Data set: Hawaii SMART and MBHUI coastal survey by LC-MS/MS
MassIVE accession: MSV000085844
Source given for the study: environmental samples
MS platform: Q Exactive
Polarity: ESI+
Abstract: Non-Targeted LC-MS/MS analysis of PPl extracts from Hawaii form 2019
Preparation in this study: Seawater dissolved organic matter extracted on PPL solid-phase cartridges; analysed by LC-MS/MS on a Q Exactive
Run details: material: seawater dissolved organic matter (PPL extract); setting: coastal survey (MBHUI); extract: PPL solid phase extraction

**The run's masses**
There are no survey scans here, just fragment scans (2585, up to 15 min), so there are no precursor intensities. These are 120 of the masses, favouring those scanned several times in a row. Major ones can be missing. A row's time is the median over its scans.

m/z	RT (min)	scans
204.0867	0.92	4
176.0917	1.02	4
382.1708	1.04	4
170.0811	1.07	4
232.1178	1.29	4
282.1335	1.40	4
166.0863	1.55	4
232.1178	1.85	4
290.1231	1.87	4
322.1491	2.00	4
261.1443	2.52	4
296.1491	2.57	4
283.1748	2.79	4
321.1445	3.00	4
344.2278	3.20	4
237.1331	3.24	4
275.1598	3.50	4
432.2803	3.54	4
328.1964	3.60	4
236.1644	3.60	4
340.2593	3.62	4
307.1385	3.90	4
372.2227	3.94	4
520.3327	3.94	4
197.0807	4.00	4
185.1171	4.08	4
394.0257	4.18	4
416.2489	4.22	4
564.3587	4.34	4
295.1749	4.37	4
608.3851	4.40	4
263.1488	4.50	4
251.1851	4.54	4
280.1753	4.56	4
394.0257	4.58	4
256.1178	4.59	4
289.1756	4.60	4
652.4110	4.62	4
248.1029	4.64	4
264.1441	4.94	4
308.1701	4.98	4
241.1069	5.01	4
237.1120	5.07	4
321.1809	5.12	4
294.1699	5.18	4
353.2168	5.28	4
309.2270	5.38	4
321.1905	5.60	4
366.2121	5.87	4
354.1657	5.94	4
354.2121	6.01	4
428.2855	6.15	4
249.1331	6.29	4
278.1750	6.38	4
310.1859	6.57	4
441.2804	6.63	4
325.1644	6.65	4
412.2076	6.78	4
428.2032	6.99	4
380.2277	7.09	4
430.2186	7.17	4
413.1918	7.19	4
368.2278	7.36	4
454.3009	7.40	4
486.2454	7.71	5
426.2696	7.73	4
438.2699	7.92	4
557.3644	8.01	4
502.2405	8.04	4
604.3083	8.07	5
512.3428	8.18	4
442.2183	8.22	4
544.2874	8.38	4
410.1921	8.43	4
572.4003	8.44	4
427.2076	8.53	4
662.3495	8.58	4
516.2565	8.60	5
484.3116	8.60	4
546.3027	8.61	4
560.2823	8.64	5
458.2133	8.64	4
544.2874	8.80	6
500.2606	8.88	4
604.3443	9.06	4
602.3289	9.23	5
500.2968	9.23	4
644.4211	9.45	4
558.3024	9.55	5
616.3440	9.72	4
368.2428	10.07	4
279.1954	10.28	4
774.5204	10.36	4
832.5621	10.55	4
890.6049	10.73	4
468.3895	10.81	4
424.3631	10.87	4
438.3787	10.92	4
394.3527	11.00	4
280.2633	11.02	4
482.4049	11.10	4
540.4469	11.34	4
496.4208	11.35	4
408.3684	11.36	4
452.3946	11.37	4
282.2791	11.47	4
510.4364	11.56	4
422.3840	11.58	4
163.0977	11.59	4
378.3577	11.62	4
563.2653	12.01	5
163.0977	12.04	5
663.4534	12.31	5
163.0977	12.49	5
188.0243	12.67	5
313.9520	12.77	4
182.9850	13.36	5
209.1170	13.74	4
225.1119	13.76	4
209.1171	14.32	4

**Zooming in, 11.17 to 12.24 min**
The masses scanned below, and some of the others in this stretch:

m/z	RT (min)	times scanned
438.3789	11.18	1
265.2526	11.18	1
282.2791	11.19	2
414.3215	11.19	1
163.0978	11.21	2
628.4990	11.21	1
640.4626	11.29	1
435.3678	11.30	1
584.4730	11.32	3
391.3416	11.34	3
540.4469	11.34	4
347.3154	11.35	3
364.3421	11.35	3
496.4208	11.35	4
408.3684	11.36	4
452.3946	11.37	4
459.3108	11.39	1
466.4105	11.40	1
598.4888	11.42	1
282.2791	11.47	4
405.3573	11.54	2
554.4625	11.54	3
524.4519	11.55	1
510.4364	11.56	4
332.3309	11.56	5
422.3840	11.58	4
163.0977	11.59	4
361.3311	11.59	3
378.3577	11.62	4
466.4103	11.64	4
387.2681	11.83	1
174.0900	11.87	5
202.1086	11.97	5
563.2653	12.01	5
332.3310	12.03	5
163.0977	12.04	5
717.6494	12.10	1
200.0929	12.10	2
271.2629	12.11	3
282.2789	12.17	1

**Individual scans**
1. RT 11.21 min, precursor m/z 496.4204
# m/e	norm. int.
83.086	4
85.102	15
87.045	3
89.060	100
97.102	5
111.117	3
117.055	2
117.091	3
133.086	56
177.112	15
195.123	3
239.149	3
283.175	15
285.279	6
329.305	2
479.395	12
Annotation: [M+NH4]+ of C26H54O7; a weak lead is 3,6,9,12,15,18-Hexaoxadotriacontan-1-ol, CCCCCCCCCCCCCCOCCOCCOCCOCCOCCOCCO or something close to it. (p = 0.59). Class: Organooxygen compounds.
Peaks:
  83.086: C6H11+
  85.102: C6H13+
  97.102: C7H13+
  283.175: C12H27O7+
  479.395: C26H55O7+ (loss of NH3)

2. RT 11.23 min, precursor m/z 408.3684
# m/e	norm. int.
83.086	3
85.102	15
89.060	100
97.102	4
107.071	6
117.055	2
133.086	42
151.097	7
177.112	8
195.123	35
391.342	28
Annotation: [M+NH4]+ of C22H46O5; a weak lead is 2-[2-[2-(2-tetradecoxyethoxy)ethoxy]ethoxy]ethanol, CCCCCCCCCCCCCCOCCOCCOCCOCCO or something close to it. (p = 0.69). Class: Organooxygen compounds.
Peaks:
  85.102: C6H13+
  107.071: C4H11O3+
  151.097: C6H15O4+
  195.123: C8H19O5+
  391.342: C22H47O5+ (loss of NH3)

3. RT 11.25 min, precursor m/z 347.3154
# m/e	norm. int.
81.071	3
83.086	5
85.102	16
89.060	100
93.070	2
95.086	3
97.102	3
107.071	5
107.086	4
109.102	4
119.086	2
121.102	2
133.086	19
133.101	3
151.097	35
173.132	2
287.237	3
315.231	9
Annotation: [M+H]+ of C20H42O4; probably 2-[2-(2-tetradecoxyethoxy)ethoxy]ethanol, CCCCCCCCCCCCCCOCCOCCOCCO or a near isomer. (p = 0.71). Class: Organooxygen compounds.
Peaks:
  83.086: C6H11+
  85.102: C6H13+
  107.071: C4H11O3+
  151.097: C6H15O4+ (loss of C14H28)

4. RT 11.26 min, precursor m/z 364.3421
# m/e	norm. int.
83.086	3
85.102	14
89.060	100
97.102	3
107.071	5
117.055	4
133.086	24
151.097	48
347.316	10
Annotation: Elutes with scan 3, and together they fit one molecule, C20H42O4, as [M+H]+ there and [M+NH4]+ here. [M+NH4]+ of C20H42O4; a weak lead is 2-[2-(2-tetradecoxyethoxy)ethoxy]ethanol, CCCCCCCCCCCCCCOCCOCCOCCO or something close to it. (p = 0.61). Class: Organooxygen compounds.
Peaks:
  85.102: C6H13+
  107.071: C4H11O3+
  151.097: C6H15O4+
  347.316: C20H43O4+ (loss of NH3)

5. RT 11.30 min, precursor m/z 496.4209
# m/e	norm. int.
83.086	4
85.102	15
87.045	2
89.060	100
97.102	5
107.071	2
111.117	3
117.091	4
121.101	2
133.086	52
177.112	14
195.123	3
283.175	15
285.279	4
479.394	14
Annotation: [M+NH4]+ of C26H54O7; a weak lead is 3,6,9,12,15,18-Hexaoxadotriacontan-1-ol, CCCCCCCCCCCCCCOCCOCCOCCOCCOCCOCCO or something close to it. (p = 0.59). Class: Organooxygen compounds.
Peaks:
  85.102: C6H13+
  97.102: C7H13+

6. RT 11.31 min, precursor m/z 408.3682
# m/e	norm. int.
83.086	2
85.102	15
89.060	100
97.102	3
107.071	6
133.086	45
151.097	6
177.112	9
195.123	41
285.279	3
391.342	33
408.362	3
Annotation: [M+NH4]+ of C22H46O5; a weak lead is 2-[2-[2-(2-tetradecoxyethoxy)ethoxy]ethoxy]ethanol, CCCCCCCCCCCCCCOCCOCCOCCOCCO or something close to it. (p = 0.69).
Peaks:
  85.102: C6H13+
  107.071: C4H11O3+
  151.097: C6H15O4+
  195.123: C8H19O5+

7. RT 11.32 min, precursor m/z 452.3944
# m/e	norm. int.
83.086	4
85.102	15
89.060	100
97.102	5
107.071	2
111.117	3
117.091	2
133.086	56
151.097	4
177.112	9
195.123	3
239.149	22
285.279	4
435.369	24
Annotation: [M+NH4]+ of C24H50O6; probably CCCCCCCCCCCCCCOCCOCCOCCOCCOCCO or a near isomer. (p = 0.73). Class: Organooxygen compounds.
Peaks:
  85.102: C6H13+
  97.102: C7H13+
  151.097: C6H15O4+
  239.149: C10H23O6+
  435.369: C24H51O6+ (loss of NH3)

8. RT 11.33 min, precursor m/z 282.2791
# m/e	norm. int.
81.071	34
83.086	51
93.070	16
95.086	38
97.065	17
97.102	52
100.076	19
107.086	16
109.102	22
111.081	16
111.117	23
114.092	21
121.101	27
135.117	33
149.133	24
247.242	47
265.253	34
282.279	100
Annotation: Tentatively the lipid FA 18:1 amide (C18H35NO, [M+H]+). (p = 0.52).
Peaks:
  81.071: C6H9+
  83.086: C6H11+ (loss of C12H25NO)
  93.070: C7H9+
  95.086: C7H11+ (loss of C11H25NO)
  97.065: C6H9O+ (loss of C12H27N)
  97.102: C7H13+ (loss of C11H23NO)
  100.076: C5H10NO+ (loss of C13H26)
  107.086: C8H11+
  109.102: C8H13+ (loss of C10H23NO)
  111.081: C7H11O+ (loss of C11H25N)
  111.117: C8H15+ (loss of C10H21NO)
  114.092: C6H12NO+ (loss of C12H24)
  121.101: C9H13+
  135.117: C10H15+
  149.133: C11H17+
  247.242: C18H31+ (loss of H2O + NH3)
  265.253: C18H33O+ (loss of NH3)
  282.279: C18H36NO+ (precursor)

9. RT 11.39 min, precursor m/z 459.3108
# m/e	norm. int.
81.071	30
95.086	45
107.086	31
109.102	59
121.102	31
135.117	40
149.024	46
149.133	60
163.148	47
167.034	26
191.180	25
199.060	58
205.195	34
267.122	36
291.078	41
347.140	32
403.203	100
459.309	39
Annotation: Low-mass fragments fit 163.148 C12H19+, 149.133 C11H17+, 149.024 C8H5O3+, 135.117 C10H15+, 121.102 C9H13+, 109.102 C8H13+, 107.086 C8H11+, 95.086 C7H11+, 81.071 C6H9+. Possible markers: 149.024 (phthalate). No confident formula. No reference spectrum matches.

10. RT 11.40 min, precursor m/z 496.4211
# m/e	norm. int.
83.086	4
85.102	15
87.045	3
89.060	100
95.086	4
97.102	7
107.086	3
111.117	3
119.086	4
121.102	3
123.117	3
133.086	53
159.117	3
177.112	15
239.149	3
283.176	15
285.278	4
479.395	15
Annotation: [M+NH4]+ of C26H54O7; a weak lead is 3,6,9,12,15,18-Hexaoxadotriacontan-1-ol, CCCCCCCCCCCCCCOCCOCCOCCOCCOCCOCCO or something close to it. (p = 0.58). Class: Organooxygen compounds.
Peaks:
  85.102: C6H13+
  95.086: C7H11+
  97.102: C7H13+
  283.176: C12H27O7+
  479.395: C26H55O7+ (loss of NH3)

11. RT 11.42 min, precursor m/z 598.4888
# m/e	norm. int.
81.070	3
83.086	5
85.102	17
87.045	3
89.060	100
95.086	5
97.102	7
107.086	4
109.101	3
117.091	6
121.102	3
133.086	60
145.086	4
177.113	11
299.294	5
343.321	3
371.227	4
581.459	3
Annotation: [M+NH4]+ of C31H64O9; a weak lead is CCCCCCCCCCCCCCCOCCOCCOCCOCCOCCOCCOCCOCCO or something close to it. (p = 0.67). Class: Organooxygen compounds.
Peaks:
  83.086: C6H11+
  85.102: C6H13+
  95.086: C7H11+
  97.102: C7H13+
  117.091: C6H13O2+
  145.086: C7H13O3+

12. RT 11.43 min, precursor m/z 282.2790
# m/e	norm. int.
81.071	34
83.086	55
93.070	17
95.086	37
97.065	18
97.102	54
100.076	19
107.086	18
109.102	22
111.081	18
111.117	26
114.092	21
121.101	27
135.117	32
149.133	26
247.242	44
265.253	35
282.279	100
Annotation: Ion formula C18H36NO+; adduct and structure open. (p = 1.00). Class: Fatty Acyls. Possibly formed in the source.
Peaks:
  81.071: C6H9+
  83.086: C6H11+ (loss of C12H25NO)
  93.070: C7H9+
  95.086: C7H11+ (loss of C11H25NO)
  97.065: C6H9O+ (loss of C12H27N)
  97.102: C7H13+ (loss of C11H23NO)
  100.076: C5H10NO+ (loss of C13H26)
  107.086: C8H11+
  109.102: C8H13+ (loss of C10H23NO)
  111.081: C7H11O+ (loss of C11H25N)
  111.117: C8H15+ (loss of C10H21NO)
  114.092: C6H12NO+ (loss of C12H24)
  121.101: C9H13+
  135.117: C10H15+
  149.133: C11H17+
  247.242: C18H31+ (loss of H2O + NH3)
  265.253: C18H33O+ (loss of NH3)
  282.279: C18H36NO+ (precursor)

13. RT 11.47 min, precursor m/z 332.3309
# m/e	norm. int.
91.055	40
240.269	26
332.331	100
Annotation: Benzyl-dimethyl-tetradecylammonium, CCCCCCCCCCCCCC[N+](C)(C)Cc1ccccc1 or a close isomer (C23H42N, [M]+). (p = 0.97). Class: Benzene and substituted derivatives.
Peaks:
  91.055: C7H7+
  240.269: C16H34N+ (loss of C7H8)
  332.331: C23H42N+ (precursor)

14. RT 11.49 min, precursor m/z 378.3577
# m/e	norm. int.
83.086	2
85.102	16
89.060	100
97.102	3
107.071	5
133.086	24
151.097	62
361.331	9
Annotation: [M+NH4]+ of C21H44O4; a weak lead is 2-[2-(2-pentadecoxyethoxy)ethoxy]ethanol, CCCCCCCCCCCCCCCOCCOCCOCCO or something close to it. (p = 0.66). Class: Organooxygen compounds.
Peaks:
  85.102: C6H13+
  107.071: C4H11O3+
  151.097: C6H15O4+

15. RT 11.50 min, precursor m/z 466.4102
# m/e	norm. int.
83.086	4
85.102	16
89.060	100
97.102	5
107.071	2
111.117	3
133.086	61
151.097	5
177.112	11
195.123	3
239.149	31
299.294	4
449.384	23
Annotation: [M+NH4]+ of C25H52O6; a weak lead is CCCCCCCCCCCCCCCOCCOCCOCCOCCOCCO or something close to it. (p = 0.54). Class: Organooxygen compounds.
Peaks:
  83.086: C6H11+
  85.102: C6H13+
  97.102: C7H13+
  151.097: C6H15O4+
  239.149: C10H23O6+
  449.384: C25H53O6+ (loss of NH3)

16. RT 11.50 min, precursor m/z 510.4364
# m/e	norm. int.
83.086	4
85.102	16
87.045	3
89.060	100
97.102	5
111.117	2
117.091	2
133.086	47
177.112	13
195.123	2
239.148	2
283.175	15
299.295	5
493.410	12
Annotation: [M+NH4]+ of C27H56O7; a weak lead is CCCCCCCCCCCCCCCOCCOCCOCCOCCOCCOCCO or something close to it. (p = 0.51).
Peaks:
  85.102: C6H13+
  97.102: C7H13+
  283.175: C12H27O7+
  493.410: C27H57O7+ (loss of NH3)

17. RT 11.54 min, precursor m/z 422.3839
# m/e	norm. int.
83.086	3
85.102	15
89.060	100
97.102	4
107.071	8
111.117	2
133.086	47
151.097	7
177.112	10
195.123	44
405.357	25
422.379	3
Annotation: [M+NH4]+ of C23H48O5; a weak lead is 2-[2-[2-(2-pentadecoxyethoxy)ethoxy]ethoxy]ethanol, CCCCCCCCCCCCCCCOCCOCCOCCOCCO or something close to it. (p = 0.52). Class: Organooxygen compounds.
Peaks:
  85.102: C6H13+
  97.102: C7H13+
  107.071: C4H11O3+
  151.097: C6H15O4+
  195.123: C8H19O5+

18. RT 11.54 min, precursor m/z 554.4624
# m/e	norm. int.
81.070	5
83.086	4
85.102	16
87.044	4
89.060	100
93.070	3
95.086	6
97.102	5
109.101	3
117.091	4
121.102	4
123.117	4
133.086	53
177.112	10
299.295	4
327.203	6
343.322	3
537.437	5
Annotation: Ion C29H64NO8+, likely [M+NH4]+ of C29H60O8; structure open. (p = 0.96).
Peaks:
  81.070: C6H9+
  85.102: C6H13+
  87.044: C4H7O2+
  95.086: C7H11+
  97.102: C7H13+
  117.091: C6H13O2+
  121.102: C9H13+
  327.203: C14H31O8+
  537.437: C29H61O8+ (loss of NH3)
Ranked candidates for C29H60O8 [M+NH4]+:
  CCCCCCCCCCCCCCCOCCOCCOCCOCCOCCOCCOCCO: 0.48
  not listed: 0.52

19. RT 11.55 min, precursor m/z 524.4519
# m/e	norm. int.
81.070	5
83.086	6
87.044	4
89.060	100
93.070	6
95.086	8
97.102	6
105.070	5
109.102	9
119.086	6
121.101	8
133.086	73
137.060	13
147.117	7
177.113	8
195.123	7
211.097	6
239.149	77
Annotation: Ion C28H62NO7+, likely [M+NH4]+ of C28H58O7; structure open. (p = 0.75).
Peaks:
  81.070: C6H9+
  83.086: C6H11+
  87.044: C4H7O2+
  93.070: C7H9+
  95.086: C7H11+
  97.102: C7H13+
  105.070: C8H9+
  109.102: C8H13+
  119.086: C9H11+
  121.101: C9H13+
  137.060: C8H9O2+
  147.117: C11H15+
  195.123: C8H19O5+
  239.149: C10H23O6+
Ranked candidates for C28H58O7 [M+NH4]+:
  CCCCCCCCCCCCCCCCOCCOCCOCCOCCOCCOCCO: 0.24
  CCCCCCCCCCCCCCCCC(O)COCCOCCOCCOCCOCCO (in silico): 0.03
  not listed: 0.73

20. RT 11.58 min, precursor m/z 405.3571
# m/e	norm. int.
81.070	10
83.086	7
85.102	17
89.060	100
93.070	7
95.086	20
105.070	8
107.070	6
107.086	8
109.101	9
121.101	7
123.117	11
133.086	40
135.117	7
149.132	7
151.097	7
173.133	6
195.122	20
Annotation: Appears at about the same time as scan 17, and together they fit one molecule, C23H48O5, as [M+NH4]+ there and [M+H]+ here. The ion is then C23H49O5+.
Peaks:
  81.070: C6H9+
  83.086: C6H11+
  85.102: C6H13+
  93.070: C7H9+
  95.086: C7H11+
  105.070: C8H9+
  107.070: C4H11O3+
  107.086: C8H11+
  109.101: C8H13+
  121.101: C9H13+
  123.117: C9H15+
  135.117: C10H15+
  149.132: C11H17+
  151.097: C6H15O4+
  173.133: C13H17+
  195.122: C8H19O5+
Ranked candidates for C23H48O5 [M+H]+:
  2-[2-[2-(2-pentadecoxyethoxy)ethoxy]ethoxy]ethanol, CCCCCCCCCCCCCCCOCCOCCOCCOCCO: 0.31
  CC(C)CCCC(C)CCCC(C)CCOCCOCCOCCOCCO: 0.04
  not listed: 0.65

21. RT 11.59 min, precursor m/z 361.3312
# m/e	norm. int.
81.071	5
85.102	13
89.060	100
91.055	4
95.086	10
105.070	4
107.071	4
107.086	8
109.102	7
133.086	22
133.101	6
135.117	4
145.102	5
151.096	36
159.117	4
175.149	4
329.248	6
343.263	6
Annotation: Comes out with scan 14, and the two masses fit one molecule, C21H44O4, as [M+NH4]+ there and [M+H]+ here. That would make the ion C21H45O4+.
Peaks:
  81.071: C6H9+
  85.102: C6H13+
  91.055: C7H7+
  95.086: C7H11+
  105.070: C8H9+
  107.071: C4H11O3+
  107.086: C8H11+
  109.102: C8H13+
  133.101: C10H13+
  135.117: C10H15+
  151.096: C6H15O4+
  175.149: C13H19+
Ranked candidates for C21H44O4 [M+H]+:
  2-[2-(2-pentadecoxyethoxy)ethoxy]ethanol, CCCCCCCCCCCCCCCOCCOCCOCCO: 0.47
  not listed: 0.53

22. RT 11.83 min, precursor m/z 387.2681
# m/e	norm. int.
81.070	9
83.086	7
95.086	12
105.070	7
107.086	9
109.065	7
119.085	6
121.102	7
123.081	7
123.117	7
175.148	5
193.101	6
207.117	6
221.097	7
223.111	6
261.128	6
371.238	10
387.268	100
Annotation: Formula candidates: C28H35O+, score 0.86. Under C28H35O+: fragments: 371.238 C27H31O+, 261.128 C19H17O+, 221.097 C16H13O+, 207.117 C16H15+, 193.101 C15H13+, 175.148 C13H19+, 123.117 C9H15+, 123.081 C8H11O+, 121.102 C9H13+, 119.085 C9H11+, 109.065 C7H9O+, 107.086 C8H11+, 105.070 C8H9+, 95.086 C7H11+, 83.086 C6H11+, 81.070 C6H9+. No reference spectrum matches.

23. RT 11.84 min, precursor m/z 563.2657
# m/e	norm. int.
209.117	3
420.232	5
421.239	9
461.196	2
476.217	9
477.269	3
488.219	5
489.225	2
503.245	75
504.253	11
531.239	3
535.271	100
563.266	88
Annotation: Best ion formula, uncertain: C34H35N4O4+. (p = 0.82).
Peaks:
  503.245: C32H31N4O2+ (loss of C2H4O2)
  504.253: C32H32N4O2+•
  535.271: C33H35N4O3+ (loss of CO)
  563.266: C34H35N4O4+ (precursor)
Ranked candidates for C34H34N4O4 [M+H]+:
  C=CC1=C(C)c2cc3[nH]c(cc4nc(cc5[nH]c(cc1n2)c(C)c5CCC(=O)O)C(CCOC=O)=C4C)c(C)c3C=C: 0.20
  not listed: 0.80

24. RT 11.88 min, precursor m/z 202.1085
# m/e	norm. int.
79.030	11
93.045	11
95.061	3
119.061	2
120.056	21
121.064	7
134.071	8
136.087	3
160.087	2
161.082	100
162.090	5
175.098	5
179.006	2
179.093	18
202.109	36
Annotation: Ion formula C10H12N5+; adduct and structure open. (p = 0.99).
Peaks:
  79.030: C4H3N2+ (loss of C6H9N3)
  93.045: C5H5N2+ (loss of C5H7N3)
  120.056: C6H6N3+ (loss of C4H6N2)
  134.071: C7H8N3+ (loss of C3H4N2)
  161.082: C8H9N4+ (loss of C2H3N)
  175.098: C9H11N4+ (loss of HCN)
  202.109: C10H12N5+ (precursor)

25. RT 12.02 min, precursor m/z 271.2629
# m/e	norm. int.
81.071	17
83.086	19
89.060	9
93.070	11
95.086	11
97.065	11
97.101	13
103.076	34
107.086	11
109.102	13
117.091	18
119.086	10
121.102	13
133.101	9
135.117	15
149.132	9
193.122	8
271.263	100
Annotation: Ion C17H35O2+, likely [M+H]+ of C17H34O2; structure open. (p = 0.92).
Peaks:
  81.071: C6H9+
  83.086: C6H11+ (loss of C11H24O2)
  93.070: C7H9+
  95.086: C7H11+
  97.065: C6H9O+
  97.101: C7H13+ (loss of C10H22O2)
  103.076: C5H11O2+ (loss of C12H24)
  107.086: C8H11+
  109.102: C8H13+
  117.091: C6H13O2+ (loss of C11H22)
  121.102: C9H13+
  135.117: C10H15+
  149.132: C11H17+
  271.263: C17H35O2+ (precursor)

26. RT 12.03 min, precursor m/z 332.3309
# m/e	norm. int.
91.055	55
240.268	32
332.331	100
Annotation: Benzyl-dimethyl-tetradecylammonium, CCCCCCCCCCCCCC[N+](C)(C)Cc1ccccc1 or a close isomer (C23H42N, [M]+). (p = 0.97).
Peaks:
  91.055: C7H7+
  240.268: C16H34N+ (loss of C7H8)
  332.331: C23H42N+ (precursor)

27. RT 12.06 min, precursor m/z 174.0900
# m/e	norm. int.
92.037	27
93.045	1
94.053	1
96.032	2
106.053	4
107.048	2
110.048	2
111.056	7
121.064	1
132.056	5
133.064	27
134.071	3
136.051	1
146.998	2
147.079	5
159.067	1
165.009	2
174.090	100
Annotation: Precursor loses HCN to 147.079. Low-mass fragments fit 159.067 C8H7N4+, 134.071 C7H8N3+, 132.056 C7H6N3+. No confident formula. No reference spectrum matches.

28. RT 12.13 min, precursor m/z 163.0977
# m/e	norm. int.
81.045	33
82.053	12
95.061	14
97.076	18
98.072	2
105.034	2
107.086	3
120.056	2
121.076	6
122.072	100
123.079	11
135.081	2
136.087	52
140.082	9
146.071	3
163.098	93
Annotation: Ion formula C8H11N4+; adduct and structure open. (p = 1.00).
Peaks:
  81.045: C4H5N2+ (loss of C4H6N2)
  95.061: C5H7N2+ (loss of C3H4N2)
  97.076: C5H9N2+ (loss of C3H2N2)
  121.076: C7H9N2+ (loss of CH2N2)
  122.072: C6H8N3+ (loss of C2H3N)
  123.079: C6H9N3+•
  136.087: C7H10N3+ (loss of HCN)
  163.098: C8H11N4+ (precursor)

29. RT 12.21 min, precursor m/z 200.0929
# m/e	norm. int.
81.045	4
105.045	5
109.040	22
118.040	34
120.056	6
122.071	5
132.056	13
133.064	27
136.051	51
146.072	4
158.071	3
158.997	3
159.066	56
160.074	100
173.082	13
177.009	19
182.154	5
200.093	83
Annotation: Ion formula C10H10N5+; adduct and structure open. (p = 0.93).
Peaks:
  105.045: C6H5N2+ (loss of C4H5N3)
  118.040: C6H4N3+ (loss of C4H6N2)
  120.056: C6H6N3+ (loss of C4H4N2)
  122.071: C6H8N3+ (loss of C4H2N2)
  132.056: C7H6N3+ (loss of C3H4N2)
  133.064: C7H7N3+•
  159.066: C8H7N4+ (loss of C2H3N)
  160.074: C8H8N4+•
  173.082: C9H9N4+ (loss of HCN)
  200.093: C10H10N5+ (precursor)

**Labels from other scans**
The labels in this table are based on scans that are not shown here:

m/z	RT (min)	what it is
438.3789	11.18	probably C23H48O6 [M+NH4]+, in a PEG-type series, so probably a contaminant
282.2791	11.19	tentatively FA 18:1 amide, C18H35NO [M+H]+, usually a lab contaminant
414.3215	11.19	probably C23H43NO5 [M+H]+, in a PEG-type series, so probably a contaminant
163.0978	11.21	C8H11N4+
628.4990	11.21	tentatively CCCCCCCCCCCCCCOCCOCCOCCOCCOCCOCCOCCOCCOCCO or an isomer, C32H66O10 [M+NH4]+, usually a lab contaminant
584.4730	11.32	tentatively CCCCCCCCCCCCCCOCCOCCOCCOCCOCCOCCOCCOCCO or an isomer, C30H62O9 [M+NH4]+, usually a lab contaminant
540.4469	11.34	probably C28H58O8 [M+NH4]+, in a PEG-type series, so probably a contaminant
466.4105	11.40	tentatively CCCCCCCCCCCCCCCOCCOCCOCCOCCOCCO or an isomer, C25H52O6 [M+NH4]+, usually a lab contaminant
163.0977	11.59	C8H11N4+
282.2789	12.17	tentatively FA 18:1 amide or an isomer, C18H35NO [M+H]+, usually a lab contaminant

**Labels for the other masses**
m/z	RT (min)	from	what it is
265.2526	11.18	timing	probably [M+H-NH3]+ of the molecule that gives 282.2791 (tentatively FA 18:1 amide), usually a lab contaminant
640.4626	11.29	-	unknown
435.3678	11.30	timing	probably [M+H]+ of the molecule that gives 452.3946 (likely CCCCCCCCCCCCCCOCCOCCOCCOCCOCCO or an isomer), usually a lab contaminant
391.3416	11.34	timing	probably [M+H]+ of the molecule that gives 408.3684 (C22H46O5), usually a lab contaminant
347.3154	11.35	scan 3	likely 2-[2-(2-tetradecoxyethoxy)ethoxy]ethanol or an isomer, C20H42O4 [M+H]+, usually a lab contaminant
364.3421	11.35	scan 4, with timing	probably [M+NH4]+ of the molecule that gives 347.3154 (likely 2-[2-(2-tetradecoxyethoxy)ethoxy]ethanol or an isomer), usually a lab contaminant
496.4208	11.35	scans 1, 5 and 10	tentatively 3,6,9,12,15,18-Hexaoxadotriacontan-1-ol or an isomer, C26H54O7 [M+NH4]+, usually a lab contaminant
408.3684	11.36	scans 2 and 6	tentatively 2-[2-[2-(2-tetradecoxyethoxy)ethoxy]ethoxy]ethanol or an isomer, C22H46O5 [M+NH4]+, usually a lab contaminant
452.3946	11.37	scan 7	likely CCCCCCCCCCCCCCOCCOCCOCCOCCOCCO or an isomer, C24H50O6 [M+NH4]+, usually a lab contaminant
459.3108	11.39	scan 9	unknown
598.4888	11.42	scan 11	tentatively CCCCCCCCCCCCCCCOCCOCCOCCOCCOCCOCCOCCOCCO or an isomer, C31H64O9 [M+NH4]+, usually a lab contaminant
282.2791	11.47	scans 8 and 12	tentatively FA 18:1 amide, C18H35NO [M+H]+, usually a lab contaminant
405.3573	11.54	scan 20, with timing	probably [M+H]+ of the molecule that gives 422.3840 (C23H48O5), usually a lab contaminant
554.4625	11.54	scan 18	probably C29H60O8 [M+NH4]+, in a PEG-type series, so probably a contaminant
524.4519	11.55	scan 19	probably C28H58O7 [M+NH4]+
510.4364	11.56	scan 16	tentatively CCCCCCCCCCCCCCCOCCOCCOCCOCCOCCOCCO or an isomer, C27H56O7 [M+NH4]+, usually a lab contaminant
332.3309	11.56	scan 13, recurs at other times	Benzyl-dimethyl-tetradecylammonium or an isomer, C23H42N [M]+, usually a lab contaminant (perhaps background, or a peak's tail)
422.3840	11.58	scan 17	tentatively 2-[2-[2-(2-pentadecoxyethoxy)ethoxy]ethoxy]ethanol or an isomer, C23H48O5 [M+NH4]+, usually a lab contaminant
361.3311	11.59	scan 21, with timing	probably [M+H]+ of the molecule that gives 378.3577 (tentatively 2-[2-(2-pentadecoxyethoxy)ethoxy]ethanol or an isomer), usually a lab contaminant
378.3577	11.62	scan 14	tentatively 2-[2-(2-pentadecoxyethoxy)ethoxy]ethanol or an isomer, C21H44O4 [M+NH4]+, usually a lab contaminant
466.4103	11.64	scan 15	tentatively CCCCCCCCCCCCCCCOCCOCCOCCOCCOCCO or an isomer, C25H52O6 [M+NH4]+, usually a lab contaminant
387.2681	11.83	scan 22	unknown
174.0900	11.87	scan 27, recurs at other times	unknown (perhaps background, or a peak's tail)
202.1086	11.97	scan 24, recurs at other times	C10H12N5+ (perhaps background, or a peak's tail)
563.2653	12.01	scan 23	tentatively C34H35N4O4+
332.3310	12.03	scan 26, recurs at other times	Benzyl-dimethyl-tetradecylammonium or an isomer, C23H42N [M]+, usually a lab contaminant (perhaps background, or a peak's tail)
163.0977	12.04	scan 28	C8H11N4+
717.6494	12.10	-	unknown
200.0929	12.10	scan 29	C10H10N5+
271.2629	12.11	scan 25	probably C17H34O2 [M+H]+

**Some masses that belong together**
- At 11.19 min, 2 masses probably come from one molecule, tentatively FA 18:1 amide (C18H35NO), usually a lab contaminant: 282.2791 [M+H]+ and 265.2526 [M+H-NH3]+.
- At 11.35 min, 2 masses probably come from one molecule, likely 2-[2-(2-tetradecoxyethoxy)ethoxy]ethanol or an isomer (C20H42O4), usually a lab contaminant: 347.3154 [M+H]+ and 364.3421 [M+NH4]+.
- At 11.36 min, 2 masses probably come from one molecule, tentatively 2-[2-[2-(2-tetradecoxyethoxy)ethoxy]ethoxy]ethanol or an isomer (C22H46O5), usually a lab contaminant: 408.3684 [M+NH4]+ and 391.3416 [M+H]+.
- At 11.37 min, 2 masses probably come from one molecule, likely CCCCCCCCCCCCCCOCCOCCOCCOCCOCCO or an isomer (C24H50O6), usually a lab contaminant: 452.3946 [M+NH4]+ and 435.3678 [M+H]+.
- At 11.58 min, 2 masses probably come from one molecule, tentatively 2-[2-[2-(2-pentadecoxyethoxy)ethoxy]ethoxy]ethanol or an isomer (C23H48O5), usually a lab contaminant: 422.3840 [M+NH4]+ and 405.3573 [M+H]+.
- At 11.62 min, 2 masses probably come from one molecule, tentatively 2-[2-(2-pentadecoxyethoxy)ethoxy]ethanol or an isomer (C21H44O4), usually a lab contaminant: 378.3577 [M+NH4]+ and 361.3311 [M+H]+.